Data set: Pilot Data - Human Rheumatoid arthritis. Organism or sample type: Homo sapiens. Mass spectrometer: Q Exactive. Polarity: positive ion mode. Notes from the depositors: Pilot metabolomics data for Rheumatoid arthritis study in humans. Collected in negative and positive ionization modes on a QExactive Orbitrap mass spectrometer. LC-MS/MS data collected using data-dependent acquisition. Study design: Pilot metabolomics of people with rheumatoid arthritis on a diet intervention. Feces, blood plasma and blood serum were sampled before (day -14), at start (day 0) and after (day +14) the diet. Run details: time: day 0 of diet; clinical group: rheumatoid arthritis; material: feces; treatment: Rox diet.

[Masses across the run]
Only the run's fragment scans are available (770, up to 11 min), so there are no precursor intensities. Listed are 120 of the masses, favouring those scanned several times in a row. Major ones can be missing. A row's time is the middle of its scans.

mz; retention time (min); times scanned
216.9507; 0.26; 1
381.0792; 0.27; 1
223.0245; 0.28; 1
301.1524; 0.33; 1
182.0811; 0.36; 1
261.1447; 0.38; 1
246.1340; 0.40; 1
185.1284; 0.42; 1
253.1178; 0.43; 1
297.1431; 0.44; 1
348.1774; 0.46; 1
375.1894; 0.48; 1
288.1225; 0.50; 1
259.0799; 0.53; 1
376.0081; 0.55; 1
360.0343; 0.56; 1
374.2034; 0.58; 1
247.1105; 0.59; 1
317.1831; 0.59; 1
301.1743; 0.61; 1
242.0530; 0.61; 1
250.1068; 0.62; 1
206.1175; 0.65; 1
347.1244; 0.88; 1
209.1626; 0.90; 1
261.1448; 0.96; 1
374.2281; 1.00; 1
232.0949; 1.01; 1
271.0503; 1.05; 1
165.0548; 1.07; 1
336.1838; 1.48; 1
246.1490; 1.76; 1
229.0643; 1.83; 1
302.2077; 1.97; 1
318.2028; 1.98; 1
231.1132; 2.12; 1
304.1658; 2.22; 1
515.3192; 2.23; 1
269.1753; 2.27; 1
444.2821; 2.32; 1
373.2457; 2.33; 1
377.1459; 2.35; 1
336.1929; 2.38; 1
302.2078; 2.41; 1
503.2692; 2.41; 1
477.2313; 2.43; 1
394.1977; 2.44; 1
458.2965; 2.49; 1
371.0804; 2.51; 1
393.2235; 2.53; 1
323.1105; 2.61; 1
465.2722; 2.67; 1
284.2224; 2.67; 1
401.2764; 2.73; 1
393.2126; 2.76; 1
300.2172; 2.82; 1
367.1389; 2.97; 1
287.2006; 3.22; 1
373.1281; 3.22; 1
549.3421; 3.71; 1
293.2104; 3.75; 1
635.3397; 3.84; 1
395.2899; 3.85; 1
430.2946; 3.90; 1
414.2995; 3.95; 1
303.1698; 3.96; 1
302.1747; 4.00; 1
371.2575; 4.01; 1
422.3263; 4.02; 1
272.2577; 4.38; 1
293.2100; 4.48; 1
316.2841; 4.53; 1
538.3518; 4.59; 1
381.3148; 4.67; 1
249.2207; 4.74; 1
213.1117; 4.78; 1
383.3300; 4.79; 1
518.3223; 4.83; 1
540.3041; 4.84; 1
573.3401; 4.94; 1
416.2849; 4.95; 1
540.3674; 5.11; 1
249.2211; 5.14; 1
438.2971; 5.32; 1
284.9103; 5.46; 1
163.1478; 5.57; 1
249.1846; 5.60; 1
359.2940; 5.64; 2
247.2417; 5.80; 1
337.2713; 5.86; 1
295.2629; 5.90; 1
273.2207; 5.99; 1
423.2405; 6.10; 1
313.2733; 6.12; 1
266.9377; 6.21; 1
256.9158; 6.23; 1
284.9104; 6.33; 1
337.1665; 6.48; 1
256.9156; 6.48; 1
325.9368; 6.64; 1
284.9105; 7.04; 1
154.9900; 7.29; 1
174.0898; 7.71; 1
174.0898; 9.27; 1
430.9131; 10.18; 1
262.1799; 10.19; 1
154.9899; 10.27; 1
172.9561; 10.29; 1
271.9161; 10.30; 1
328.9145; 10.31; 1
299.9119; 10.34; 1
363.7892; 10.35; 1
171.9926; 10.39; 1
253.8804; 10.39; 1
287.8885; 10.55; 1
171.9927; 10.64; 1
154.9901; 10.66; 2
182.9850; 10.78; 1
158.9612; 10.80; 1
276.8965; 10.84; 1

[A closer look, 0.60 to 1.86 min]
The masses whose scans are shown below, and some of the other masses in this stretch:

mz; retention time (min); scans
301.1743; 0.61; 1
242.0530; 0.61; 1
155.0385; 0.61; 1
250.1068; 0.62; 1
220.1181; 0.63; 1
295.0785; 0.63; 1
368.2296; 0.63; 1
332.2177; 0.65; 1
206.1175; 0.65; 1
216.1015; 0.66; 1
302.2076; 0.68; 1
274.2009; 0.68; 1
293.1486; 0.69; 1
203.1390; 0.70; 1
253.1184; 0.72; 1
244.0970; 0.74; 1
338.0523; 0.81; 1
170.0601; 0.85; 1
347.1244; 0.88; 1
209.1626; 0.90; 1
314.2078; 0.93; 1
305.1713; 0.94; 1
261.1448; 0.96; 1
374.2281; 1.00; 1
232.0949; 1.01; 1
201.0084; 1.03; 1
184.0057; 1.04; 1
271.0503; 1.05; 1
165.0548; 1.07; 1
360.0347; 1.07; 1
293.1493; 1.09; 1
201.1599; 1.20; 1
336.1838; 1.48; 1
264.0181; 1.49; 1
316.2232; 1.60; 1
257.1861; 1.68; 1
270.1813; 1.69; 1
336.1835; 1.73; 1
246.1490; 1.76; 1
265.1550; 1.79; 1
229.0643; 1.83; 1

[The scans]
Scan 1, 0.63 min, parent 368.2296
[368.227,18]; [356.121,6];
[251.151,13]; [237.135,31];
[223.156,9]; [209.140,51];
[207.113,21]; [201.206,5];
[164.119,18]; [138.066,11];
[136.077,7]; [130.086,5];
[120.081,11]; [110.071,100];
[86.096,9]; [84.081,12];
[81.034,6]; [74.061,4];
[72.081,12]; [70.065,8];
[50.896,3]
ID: Likely formula C17H29N5O4 ([M+H]+, ion C17H30N5O4+).
Peaks: 70.065 = C4H8N+; 72.081 = C4H10N+; 74.061 = C3H8NO+; 81.034 = C5H5O+; 84.081 = C5H10N+; 86.096 = C5H12N+; 110.071 = C5H8N3+; 120.081 = C8H10N+; 130.086 = C6H12NO2+; 136.077 = C8H10NO+; 138.066 = C6H8N3O+; 164.119 = C9H14N3+; 207.113 = C11H15N2O2+ (loss of C6H15N3O2); 209.140 = C10H17N4O+ (loss of C7H13NO3); 223.156 = C11H19N4O+ (loss of C6H11NO3); 237.135 = C11H17N4O2+ (loss of C6H13NO2); 251.151 = C12H19N4O2+ (loss of C5H11NO2); 368.227 = precursor
Structure candidates for C17H29N5O4 [M+H]+, most likely first: CCC(C)C(NC(=O)C(NC(=O)C(N)Cc1cnc[nH]1)C(C)C)C(=O)O (17%); CC(C)CC(NC(=O)C(NC(=O)C(N)Cc1cnc[nH]1)C(C)C)C(=O)O (6%); other (77%)

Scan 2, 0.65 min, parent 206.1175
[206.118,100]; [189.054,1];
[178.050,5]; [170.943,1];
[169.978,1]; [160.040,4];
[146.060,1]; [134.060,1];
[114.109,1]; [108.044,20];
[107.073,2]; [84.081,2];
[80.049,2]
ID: Likely formula C12H15NO2 ([M+H]+, ion C12H16NO2+).
Peaks: 80.049 = C5H6N+ (loss of C7H10O2); 84.081 = C5H10N+ (loss of C7H6O2); 107.073 = C7H9N+•; 108.044 = C6H6NO+ (loss of C6H10O); 134.060 = C8H8NO+ (loss of C4H8O); 146.060 = C9H8NO+ (loss of C3H8O); 206.118 = precursor
Structure candidates, most likely first: Bucetin, CCOc1ccc(NC(=O)CC(C)O)cc1 as [M+H-H2O]+ (9%); 2-[(R)-hydroxy(pyridin-4-yl)methyl]cyclohexan-1-one, O=C1CCCCC1C(O)c1ccncc1 as [M+H]+ (5%); 6-amino-2-ethyl-2-methyl-3H-chromen-4-one, CCC1(C)CC(=O)c2cc(N)ccc2O1 as [M+H]+ (4%); other (82%)

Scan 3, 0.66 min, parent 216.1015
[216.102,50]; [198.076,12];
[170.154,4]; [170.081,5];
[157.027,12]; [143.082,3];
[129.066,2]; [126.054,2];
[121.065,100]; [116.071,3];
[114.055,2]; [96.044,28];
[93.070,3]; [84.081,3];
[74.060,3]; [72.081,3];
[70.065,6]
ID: Likely formula C13H13NO2 ([M+H]+, ion C13H14NO2+).
Peaks: 70.065 = C4H8N+ (loss of C9H6O2); 96.044 = C5H6NO+ (loss of C8H8O); 121.065 = C8H9O+ (loss of C5H5NO); 216.102 = precursor

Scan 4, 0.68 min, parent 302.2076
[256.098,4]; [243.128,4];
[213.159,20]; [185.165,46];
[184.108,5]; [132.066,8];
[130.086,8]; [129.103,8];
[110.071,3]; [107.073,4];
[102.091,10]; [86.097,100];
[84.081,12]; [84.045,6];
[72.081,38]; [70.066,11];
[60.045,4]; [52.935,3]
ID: [M+H]+ of C14H27N3O4; a weak lead is Ile-Val-Ala, CCC(C)C(N)C(=O)NC(C(=O)NC(C)C(=O)O)C(C)C or something close to it.
Peaks: 70.066 = C4H8N+; 72.081 = C4H10N+; 84.045 = C4H6NO+; 84.081 = C5H10N+; 86.097 = C5H12N+; 102.091 = C5H12NO+; 129.103 = C6H13N2O+ (loss of C8H15NO3); 130.086 = C6H12NO2+ (loss of C8H16N2O2); 132.066 = C5H10NO3+ (loss of C9H18N2O); 184.108 = C8H14N3O2+ (loss of C6H14O2); 185.165 = C10H21N2O+ (loss of C4H7NO3); 213.159 = C11H21N2O2+ (loss of C3H7NO2)
Structure candidates for C14H27N3O4 [M+H]+, most likely first: Ile-Val-Ala, CCC(C)C(N)C(=O)NC(C(=O)NC(C)C(=O)O)C(C)C (24%); Val-Ile-Ala, CCC(C)C(NC(=O)C(N)C(C)C)C(=O)NC(C)C(=O)O (4%); Leu-Val-Ala, CC(C)CC(N)C(=O)NC(C(=O)NC(C)C(=O)O)C(C)C (3%); other (69%)

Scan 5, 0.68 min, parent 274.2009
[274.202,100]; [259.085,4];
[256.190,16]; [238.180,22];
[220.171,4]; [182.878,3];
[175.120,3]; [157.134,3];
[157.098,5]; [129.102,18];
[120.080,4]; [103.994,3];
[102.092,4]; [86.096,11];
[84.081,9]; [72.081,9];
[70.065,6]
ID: Likely formula C14H27NO4 ([M+H]+, ion C14H28NO4+).
Peaks: 70.065 = C4H8N+; 72.081 = C4H10N+; 84.081 = C5H10N+ (loss of C9H18O4); 86.096 = C5H12N+ (loss of C9H16O4); 102.092 = C5H12NO+ (loss of C9H16O3); 120.080 = C8H10N+; 220.171 = C14H22NO+ (loss of 3 H2O); 238.180 = C14H24NO2+ (loss of 2 H2O); 256.190 = C14H26NO3+ (loss of H2O); 274.202 = precursor

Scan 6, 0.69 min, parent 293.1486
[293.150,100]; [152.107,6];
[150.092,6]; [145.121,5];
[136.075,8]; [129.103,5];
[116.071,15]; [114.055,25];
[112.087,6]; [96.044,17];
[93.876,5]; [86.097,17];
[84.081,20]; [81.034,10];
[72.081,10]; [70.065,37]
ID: Candidate ion formulas, none certain: C15H21N2O4+ 0.67. If right, neutral C15H20N2O4, [M+H]+. Assuming C15H21N2O4+: peaks explained: 152.107 C9H14NO+, 150.092 C9H12NO+, 136.075 C8H10NO+, 129.103 C6H13N2O+, 116.071 C5H10NO2+, 114.055 C5H8NO2+, 96.044 C5H6NO+, 86.097 C5H12N+, 84.081 C5H10N+, 81.034 C5H5O+, 72.081 C4H10N+, 70.065 C4H8N+. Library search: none.

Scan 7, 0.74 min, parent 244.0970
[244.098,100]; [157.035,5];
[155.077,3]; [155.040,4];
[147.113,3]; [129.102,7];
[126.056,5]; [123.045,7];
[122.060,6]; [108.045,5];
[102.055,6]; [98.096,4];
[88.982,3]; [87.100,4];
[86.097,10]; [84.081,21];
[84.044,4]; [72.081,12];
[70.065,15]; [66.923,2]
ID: Candidate ion formulas, none certain: C14H14NO3+ 0.79. If right, neutral C14H13NO3, [M+H]+. Assuming C14H14NO3+: assigned product ions: 126.056 C6H8NO2+, 123.045 C7H7O2+, 122.060 C7H8NO+, 108.045 C6H6NO+, 102.055 C4H8NO2+, 84.044 C4H6NO+, 70.065 C4H8N+. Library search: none.

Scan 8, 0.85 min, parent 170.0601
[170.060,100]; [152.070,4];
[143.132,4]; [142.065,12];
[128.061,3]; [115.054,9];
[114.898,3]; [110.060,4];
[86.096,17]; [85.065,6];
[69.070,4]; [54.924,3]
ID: Tentative composition C11H8NO+.

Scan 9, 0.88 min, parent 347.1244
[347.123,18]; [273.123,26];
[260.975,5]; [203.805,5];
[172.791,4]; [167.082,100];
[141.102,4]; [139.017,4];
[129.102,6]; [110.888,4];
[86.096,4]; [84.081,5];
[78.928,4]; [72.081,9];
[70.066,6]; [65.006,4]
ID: Likely formula C17H18N2O6 ([M+H]+, ion C17H19N2O6+).
Peaks: 70.066 = C4H8N+; 72.081 = C4H10N+; 84.081 = C5H10N+; 86.096 = C5H12N+; 129.102 = C6H13N2O+; 141.102 = C7H13N2O+; 167.082 = C8H11N2O2+ (loss of C9H8O4); 273.123 = C15H17N2O3+ (loss of C2H2O3); 347.123 = precursor

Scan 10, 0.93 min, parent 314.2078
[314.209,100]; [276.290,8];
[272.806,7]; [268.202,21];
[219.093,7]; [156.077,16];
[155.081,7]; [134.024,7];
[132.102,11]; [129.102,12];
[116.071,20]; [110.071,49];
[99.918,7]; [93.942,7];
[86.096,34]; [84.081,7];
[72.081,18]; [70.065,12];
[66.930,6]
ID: Tentative composition C15H28N3O4+.
Peaks: 70.065 = C4H8N+; 72.081 = C4H10N+; 84.081 = C5H10N+; 86.096 = C5H12N+; 110.071 = C5H8N3+; 116.071 = C5H10NO2+ (loss of C10H18N2O2); 129.102 = C6H13N2O+ (loss of C9H15NO3); 132.102 = C6H14NO2+ (loss of C9H14N2O2); 134.024 = C7H4NO2+; 155.081 = C7H11N2O2+ (loss of C8H17NO2); 156.077 = C6H10N3O2+ (loss of C9H18O2); 268.202 = C14H26N3O2+ (loss of CH2O2); 314.209 = precursor

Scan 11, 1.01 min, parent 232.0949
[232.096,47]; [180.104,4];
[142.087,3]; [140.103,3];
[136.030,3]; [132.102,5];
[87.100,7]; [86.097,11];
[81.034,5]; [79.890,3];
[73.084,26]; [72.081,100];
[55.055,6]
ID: Small ions: 132.102 C6H14NO2+, 86.097 C5H12N+, 72.081 C4H10N+, 55.055 C4H7+. No formula scored well. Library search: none.

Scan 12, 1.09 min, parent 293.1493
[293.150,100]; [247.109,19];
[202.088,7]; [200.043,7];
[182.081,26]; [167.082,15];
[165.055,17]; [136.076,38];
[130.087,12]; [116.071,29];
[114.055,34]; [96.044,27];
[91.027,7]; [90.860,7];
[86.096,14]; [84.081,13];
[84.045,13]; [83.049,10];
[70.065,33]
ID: Tentative composition C15H21N2O4+. Likely class: Carboxylic acids and derivatives.
Peaks: 70.065 = C4H8N+; 83.049 = C5H7O+; 84.045 = C4H6NO+; 84.081 = C5H10N+; 86.096 = C5H12N+; 96.044 = C5H6NO+ (loss of C10H15NO3); 114.055 = C5H8NO2+ (loss of C10H13NO2); 116.071 = C5H10NO2+ (loss of C10H11NO2); 130.087 = C6H12NO2+ (loss of C9H9NO2); 136.076 = C8H10NO+ (loss of C7H11NO3); 165.055 = C9H9O3+ (loss of C6H12N2O); 167.082 = C8H11N2O2+ (loss of C7H10O2); 182.081 = C9H12NO3+ (loss of C6H9NO); 247.109 = C13H15N2O3+ (loss of C2H6O); 293.150 = precursor

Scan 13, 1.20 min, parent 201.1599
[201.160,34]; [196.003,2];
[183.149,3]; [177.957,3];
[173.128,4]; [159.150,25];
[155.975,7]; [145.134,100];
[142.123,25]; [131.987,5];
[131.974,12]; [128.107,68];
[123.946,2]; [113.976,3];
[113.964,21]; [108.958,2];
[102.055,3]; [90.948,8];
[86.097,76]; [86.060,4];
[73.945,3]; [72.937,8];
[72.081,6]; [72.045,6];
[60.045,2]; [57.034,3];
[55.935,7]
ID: Level 3: C10H20N2O2 | [M+H]+ | C(CCNC(C)=O)CCNC(=O)CC or isomer.
Peaks: 57.034 = C3H5O+ (loss of C7H16N2O); 60.045 = C2H6NO+ (loss of C8H15NO); 72.045 = C3H6NO+ (loss of C7H15NO); 72.081 = C4H10N+ (loss of C6H11NO2); 86.060 = C4H8NO+ (loss of C6H13NO); 86.097 = C5H12N+ (loss of C5H9NO2); 128.107 = C7H14NO+ (loss of C3H7NO); 142.123 = C8H16NO+ (loss of C2H5NO); 145.134 = C7H17N2O+ (loss of C3H4O); 159.150 = C8H19N2O+ (loss of C2H2O); 183.149 = C10H19N2O+ (loss of H2O); 201.160 = precursor

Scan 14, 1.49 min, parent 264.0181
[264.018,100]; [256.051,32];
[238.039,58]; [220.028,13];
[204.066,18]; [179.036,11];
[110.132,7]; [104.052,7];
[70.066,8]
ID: Losses from the precursor: CO2 to 220.028. Small ions: 70.066 C4H8N+. No formula scored well. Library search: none.

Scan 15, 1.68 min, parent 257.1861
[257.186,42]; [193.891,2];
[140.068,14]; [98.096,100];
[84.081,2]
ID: Likely formula C13H24N2O3 ([M+H]+, ion C13H25N2O3+).
Peaks: 98.096 = C6H12N+ (loss of C7H13NO3); 257.186 = precursor

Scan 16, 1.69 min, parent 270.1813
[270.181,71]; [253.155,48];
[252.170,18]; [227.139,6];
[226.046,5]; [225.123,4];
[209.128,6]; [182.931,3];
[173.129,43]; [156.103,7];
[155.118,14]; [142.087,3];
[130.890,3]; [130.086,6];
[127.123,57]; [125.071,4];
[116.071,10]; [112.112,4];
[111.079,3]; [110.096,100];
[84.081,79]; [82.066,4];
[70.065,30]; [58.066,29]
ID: Likely formula C13H23N3O3 ([M+H]+, ion C13H24N3O3+). Likely class: Carboxylic acids and derivatives.
Peaks: 58.066 = C3H8N+; 70.065 = C4H8N+; 84.081 = C5H10N+ (loss of C8H14N2O3); 110.096 = C7H12N+ (loss of C6H12N2O3); 112.112 = C7H14N+ (loss of C6H10N2O3); 116.071 = C5H10NO2+ (loss of C8H14N2O); 127.123 = C7H15N2+ (loss of C6H9NO3); 130.086 = C6H12NO2+ (loss of C7H12N2O); 155.118 = C8H15N2O+ (loss of C5H9NO2); 156.103 = C8H14NO2+ (loss of C5H10N2O); 173.129 = C8H17N2O2+ (loss of C5H7NO); 209.128 = C11H17N2O2+ (loss of C2H7NO); 227.139 = C11H19N2O3+ (loss of C2H5N); 252.170 = C13H22N3O2+ (loss of H2O); 253.155 = C13H21N2O3+ (loss of NH3); 270.181 = precursor

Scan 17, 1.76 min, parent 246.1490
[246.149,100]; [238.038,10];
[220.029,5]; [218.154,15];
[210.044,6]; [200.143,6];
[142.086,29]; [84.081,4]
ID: Ion formula C15H20NO2+; adduct and structure open.
Peaks: 84.081 = C5H10N+ (loss of C10H10O2); 142.086 = C7H12NO2+ (loss of C8H8); 200.143 = C14H18N+ (loss of CH2O2); 218.154 = C14H20NO+ (loss of CO); 246.149 = precursor
Structure candidates for C15H19NO2 [M+H]+, most likely first: 5-phenyl-3-piperidin-1-yloxolan-2-one, O=C1OC(c2ccccc2)CC1N1CCCCC1 (42%); 7-benzyl-9-oxa-6-azaspiro[4.5]decan-10-one, O=C1OCC(Cc2ccccc2)NC12CCCC2 (7%); other (51%)

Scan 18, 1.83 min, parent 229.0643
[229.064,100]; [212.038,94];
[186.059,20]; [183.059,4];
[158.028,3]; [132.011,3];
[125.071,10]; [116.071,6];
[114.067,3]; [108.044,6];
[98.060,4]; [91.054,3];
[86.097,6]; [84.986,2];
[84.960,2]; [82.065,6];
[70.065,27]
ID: Ion formula C9H13N2O3S+; adduct and structure open.
Peaks: 70.065 = C4H8N+ (loss of C5H5NO3S); 82.065 = C5H8N+ (loss of C4H5NO3S); 108.044 = C6H6NO+ (loss of C3H7NO2S); 116.071 = C5H10NO2+ (loss of C4H3NOS); 125.071 = C6H9N2O+ (loss of C3H4O2S); 186.059 = C8H12NO2S+ (loss of HNCO); 212.038 = C9H10NO3S+ (loss of NH3); 229.064 = precursor

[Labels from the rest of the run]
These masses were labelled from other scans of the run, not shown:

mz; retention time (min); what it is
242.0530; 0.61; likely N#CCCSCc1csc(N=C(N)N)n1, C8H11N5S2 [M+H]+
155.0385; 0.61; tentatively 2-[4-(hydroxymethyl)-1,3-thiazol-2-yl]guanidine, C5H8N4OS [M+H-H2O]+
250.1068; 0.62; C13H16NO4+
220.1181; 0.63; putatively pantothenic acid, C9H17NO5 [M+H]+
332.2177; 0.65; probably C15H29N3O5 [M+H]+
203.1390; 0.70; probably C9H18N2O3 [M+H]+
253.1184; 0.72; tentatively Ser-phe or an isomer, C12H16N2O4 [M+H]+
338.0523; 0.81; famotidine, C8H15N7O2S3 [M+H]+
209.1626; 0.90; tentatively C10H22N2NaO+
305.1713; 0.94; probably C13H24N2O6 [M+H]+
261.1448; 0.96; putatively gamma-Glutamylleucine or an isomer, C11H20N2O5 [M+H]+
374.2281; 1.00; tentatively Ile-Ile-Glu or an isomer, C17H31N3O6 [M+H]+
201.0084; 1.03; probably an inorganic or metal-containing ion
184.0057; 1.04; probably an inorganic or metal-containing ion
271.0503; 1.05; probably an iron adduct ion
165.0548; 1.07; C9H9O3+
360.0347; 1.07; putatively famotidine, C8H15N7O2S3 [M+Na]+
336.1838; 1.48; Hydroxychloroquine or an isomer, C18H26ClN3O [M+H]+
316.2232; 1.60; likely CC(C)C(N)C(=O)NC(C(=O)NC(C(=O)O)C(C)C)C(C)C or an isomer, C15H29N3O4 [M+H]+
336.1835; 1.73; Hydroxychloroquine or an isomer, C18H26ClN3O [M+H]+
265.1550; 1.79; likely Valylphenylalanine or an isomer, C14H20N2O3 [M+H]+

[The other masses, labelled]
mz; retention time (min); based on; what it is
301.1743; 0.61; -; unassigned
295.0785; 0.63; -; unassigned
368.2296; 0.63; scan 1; probably C17H29N5O4 [M+H]+
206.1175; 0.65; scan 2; probably C12H15NO2 [M+H]+
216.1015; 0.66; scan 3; probably C13H13NO2 [M+H]+
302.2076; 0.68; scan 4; tentatively Ile-Val-Ala or an isomer, C14H27N3O4 [M+H]+
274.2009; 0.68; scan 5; probably C14H27NO4 [M+H]+
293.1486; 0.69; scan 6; unassigned
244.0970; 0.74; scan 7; unassigned
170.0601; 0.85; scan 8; tentatively C11H8NO+
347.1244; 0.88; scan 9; probably C17H18N2O6 [M+H]+
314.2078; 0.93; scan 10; tentatively C15H28N3O4+
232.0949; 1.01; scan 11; unassigned
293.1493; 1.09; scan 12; tentatively C15H21N2O4+
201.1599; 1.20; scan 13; tentatively CCC(=O)NCCCCCNC(C)=O or an isomer, C10H20N2O2 [M+H]+
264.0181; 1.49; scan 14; unassigned
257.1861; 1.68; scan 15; probably C13H24N2O3 [M+H]+
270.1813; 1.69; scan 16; probably C13H23N3O3 [M+H]+
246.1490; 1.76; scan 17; C15H20NO2+
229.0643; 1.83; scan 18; C9H13N2O3S+